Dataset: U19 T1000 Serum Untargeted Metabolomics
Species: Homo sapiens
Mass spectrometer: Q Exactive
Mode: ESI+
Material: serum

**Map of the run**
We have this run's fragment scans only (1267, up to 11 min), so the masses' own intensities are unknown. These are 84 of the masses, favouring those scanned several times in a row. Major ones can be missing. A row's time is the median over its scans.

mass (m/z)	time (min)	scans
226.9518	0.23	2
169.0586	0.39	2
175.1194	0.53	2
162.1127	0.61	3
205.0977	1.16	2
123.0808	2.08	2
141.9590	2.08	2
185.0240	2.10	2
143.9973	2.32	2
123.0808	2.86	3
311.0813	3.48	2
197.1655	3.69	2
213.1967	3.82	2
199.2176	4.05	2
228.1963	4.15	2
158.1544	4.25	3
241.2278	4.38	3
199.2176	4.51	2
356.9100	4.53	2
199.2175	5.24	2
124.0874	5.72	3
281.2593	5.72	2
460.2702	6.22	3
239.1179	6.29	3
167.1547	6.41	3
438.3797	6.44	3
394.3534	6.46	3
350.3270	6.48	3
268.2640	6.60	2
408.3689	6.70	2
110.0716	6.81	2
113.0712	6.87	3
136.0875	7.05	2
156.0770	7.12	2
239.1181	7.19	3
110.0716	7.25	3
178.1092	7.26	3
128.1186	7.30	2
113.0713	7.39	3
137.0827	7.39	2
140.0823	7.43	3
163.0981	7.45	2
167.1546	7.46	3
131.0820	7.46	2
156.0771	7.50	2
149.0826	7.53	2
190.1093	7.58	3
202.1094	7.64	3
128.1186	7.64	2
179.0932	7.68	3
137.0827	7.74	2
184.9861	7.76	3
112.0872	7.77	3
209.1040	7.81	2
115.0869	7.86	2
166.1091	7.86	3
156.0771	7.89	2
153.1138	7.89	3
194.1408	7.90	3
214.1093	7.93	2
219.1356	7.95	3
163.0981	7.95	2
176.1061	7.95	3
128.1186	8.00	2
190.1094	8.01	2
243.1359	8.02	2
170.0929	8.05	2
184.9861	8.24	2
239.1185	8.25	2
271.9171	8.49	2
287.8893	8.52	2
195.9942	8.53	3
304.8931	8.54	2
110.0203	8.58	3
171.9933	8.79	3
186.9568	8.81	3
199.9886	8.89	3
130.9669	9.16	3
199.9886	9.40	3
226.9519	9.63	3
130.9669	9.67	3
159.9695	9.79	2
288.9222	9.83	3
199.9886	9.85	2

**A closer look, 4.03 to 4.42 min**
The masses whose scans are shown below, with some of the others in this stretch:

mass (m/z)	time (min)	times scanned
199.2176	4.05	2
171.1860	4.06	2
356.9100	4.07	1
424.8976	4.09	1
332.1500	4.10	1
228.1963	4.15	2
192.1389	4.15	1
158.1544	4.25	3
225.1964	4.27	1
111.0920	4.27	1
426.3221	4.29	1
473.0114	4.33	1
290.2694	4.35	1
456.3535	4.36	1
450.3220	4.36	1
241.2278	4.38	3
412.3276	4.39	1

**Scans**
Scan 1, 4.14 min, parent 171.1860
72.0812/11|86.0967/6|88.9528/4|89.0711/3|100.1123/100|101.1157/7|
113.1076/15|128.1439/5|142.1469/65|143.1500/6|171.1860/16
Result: Ion C10H23N2+, likely [M+H]+ of C10H22N2; structure open.
Chance of each structure for C10H22N2 [M+H]+:
  N,N,N',N'-tetraethylethene-1,2-diamine, CCN(C=CN(CC)CC)CC 0.17
  none of these 0.83
Peak assignments:
  m/z 72.0812 C4H10N+ (loss of C6H13N)
  m/z 86.0967 C5H12N+ (loss of C5H11N)
  m/z 100.1123 C6H14N+ (loss of C4H9N)
  m/z 113.1076 C6H13N2+ (loss of C4H10)
  m/z 128.1439 C8H18N+ (loss of C2H5N)
  m/z 171.1860 C10H23N2+ (precursor)

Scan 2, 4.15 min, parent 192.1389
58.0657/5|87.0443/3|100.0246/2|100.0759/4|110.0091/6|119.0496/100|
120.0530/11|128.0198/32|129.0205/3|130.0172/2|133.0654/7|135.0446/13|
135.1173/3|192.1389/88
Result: Composition C12H18NO+; not identified further. Class: Benzene and substituted derivatives.
Peak assignments:
  m/z 58.0657 C3H8N+
  m/z 119.0496 C8H7O+ (loss of C4H11N)
  m/z 133.0654 C9H9O+ (loss of C3H9N)
  m/z 192.1389 C12H18NO+ (precursor)

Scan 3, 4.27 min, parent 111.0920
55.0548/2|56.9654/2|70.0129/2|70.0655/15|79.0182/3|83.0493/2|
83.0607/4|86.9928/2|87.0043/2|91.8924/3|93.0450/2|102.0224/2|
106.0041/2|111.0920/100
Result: Composition C6H11N2+; not identified further.
Peak assignments:
  m/z 55.0548 C4H7+ (loss of C2H4N2)
  m/z 70.0655 C4H8N+ (loss of C2H3N)
  m/z 83.0607 C4H7N2+ (loss of C2H4)
  m/z 111.0920 C6H11N2+ (precursor)

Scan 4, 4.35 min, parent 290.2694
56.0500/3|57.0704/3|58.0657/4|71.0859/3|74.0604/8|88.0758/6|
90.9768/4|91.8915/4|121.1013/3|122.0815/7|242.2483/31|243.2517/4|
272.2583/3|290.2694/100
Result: Composition C16H36NO3+; not identified further.
Peak assignments:
  m/z 56.0500 C3H6N+
  m/z 57.0704 C4H9+
  m/z 58.0657 C3H8N+
  m/z 71.0859 C5H11+
  m/z 74.0604 C3H8NO+
  m/z 88.0758 C4H10NO+
  m/z 121.1013 C9H13+
  m/z 122.0815 C4H12NO3+
  m/z 242.2483 C15H32NO+ (loss of CH4O2)
  m/z 272.2583 C16H34NO2+ (loss of H2O)
  m/z 290.2694 C16H36NO3+ (precursor)

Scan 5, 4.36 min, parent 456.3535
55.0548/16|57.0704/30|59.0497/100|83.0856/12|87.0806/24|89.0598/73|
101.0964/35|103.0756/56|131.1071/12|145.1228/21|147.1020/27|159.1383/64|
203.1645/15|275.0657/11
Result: Ion C22H50NO8+, likely [M+NH4]+ of C22H46O8; structure open.
Peak assignments:
  m/z 55.0548 C4H7+
  m/z 57.0704 C4H9+
  m/z 59.0497 C3H7O+
  m/z 83.0856 C6H11+
  m/z 87.0806 C5H11O+
  m/z 89.0598 C4H9O2+
  m/z 101.0964 C6H13O+
  m/z 103.0756 C5H11O2+
  m/z 131.1071 C7H15O2+
  m/z 145.1228 C8H17O2+
  m/z 147.1020 C7H15O3+
  m/z 159.1383 C9H19O2+
  m/z 203.1645 C11H23O3+

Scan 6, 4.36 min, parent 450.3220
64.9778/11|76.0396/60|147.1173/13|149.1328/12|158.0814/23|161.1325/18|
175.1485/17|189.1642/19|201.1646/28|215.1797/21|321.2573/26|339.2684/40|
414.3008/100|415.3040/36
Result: Level 3: C26H43NO5 | [M+H]+ | Glycoursodeoxycholic acid or isomer | CC(CCC(=O)NCC(=O)O)C1CCC2C3C(O)CC4CC(O)CCC4(C)C3CCC12C.
Peak assignments:
  m/z 76.0396 C2H6NO2+
  m/z 147.1173 C11H15+
  m/z 149.1328 C11H17+
  m/z 158.0814 C7H12NO3+
  m/z 161.1325 C12H17+
  m/z 175.1485 C13H19+
  m/z 189.1642 C14H21+
  m/z 201.1646 C15H21+
  m/z 215.1797 C16H23+
  m/z 339.2684 C24H35O+
  m/z 414.3008 C26H40NO3+ (loss of 2 H2O)

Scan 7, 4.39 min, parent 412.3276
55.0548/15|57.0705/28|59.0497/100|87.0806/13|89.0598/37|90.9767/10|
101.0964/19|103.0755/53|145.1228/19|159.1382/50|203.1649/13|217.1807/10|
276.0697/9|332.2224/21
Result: Ion C20H46NO7+, likely [M+NH4]+ of C20H42O7; structure open. Class: Organooxygen compounds.
Peak assignments:
  m/z 55.0548 C4H7+
  m/z 57.0705 C4H9+
  m/z 59.0497 C3H7O+
  m/z 87.0806 C5H11O+
  m/z 89.0598 C4H9O2+
  m/z 101.0964 C6H13O+
  m/z 103.0755 C5H11O2+
  m/z 145.1228 C8H17O2+
  m/z 159.1382 C9H19O2+
  m/z 203.1649 C11H23O3+
  m/z 217.1807 C12H25O3+

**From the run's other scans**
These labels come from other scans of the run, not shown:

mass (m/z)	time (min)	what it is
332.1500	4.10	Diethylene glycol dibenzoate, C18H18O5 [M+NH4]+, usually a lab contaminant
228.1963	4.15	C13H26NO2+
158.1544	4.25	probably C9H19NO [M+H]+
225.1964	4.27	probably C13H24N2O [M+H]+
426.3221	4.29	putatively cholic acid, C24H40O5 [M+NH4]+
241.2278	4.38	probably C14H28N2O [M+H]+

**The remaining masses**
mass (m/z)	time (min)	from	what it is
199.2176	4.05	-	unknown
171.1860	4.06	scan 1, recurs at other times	probably C10H22N2 [M+H]+ (perhaps background, or a peak's tail)
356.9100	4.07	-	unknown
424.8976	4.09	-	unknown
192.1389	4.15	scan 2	C12H18NO+
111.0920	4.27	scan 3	C6H11N2+
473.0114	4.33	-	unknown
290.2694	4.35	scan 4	C16H36NO3+
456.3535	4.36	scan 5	probably C22H46O8 [M+NH4]+
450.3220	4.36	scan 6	tentatively Glycoursodeoxycholic acid or an isomer, C26H43NO5 [M+H]+
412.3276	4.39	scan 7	probably C20H42O7 [M+NH4]+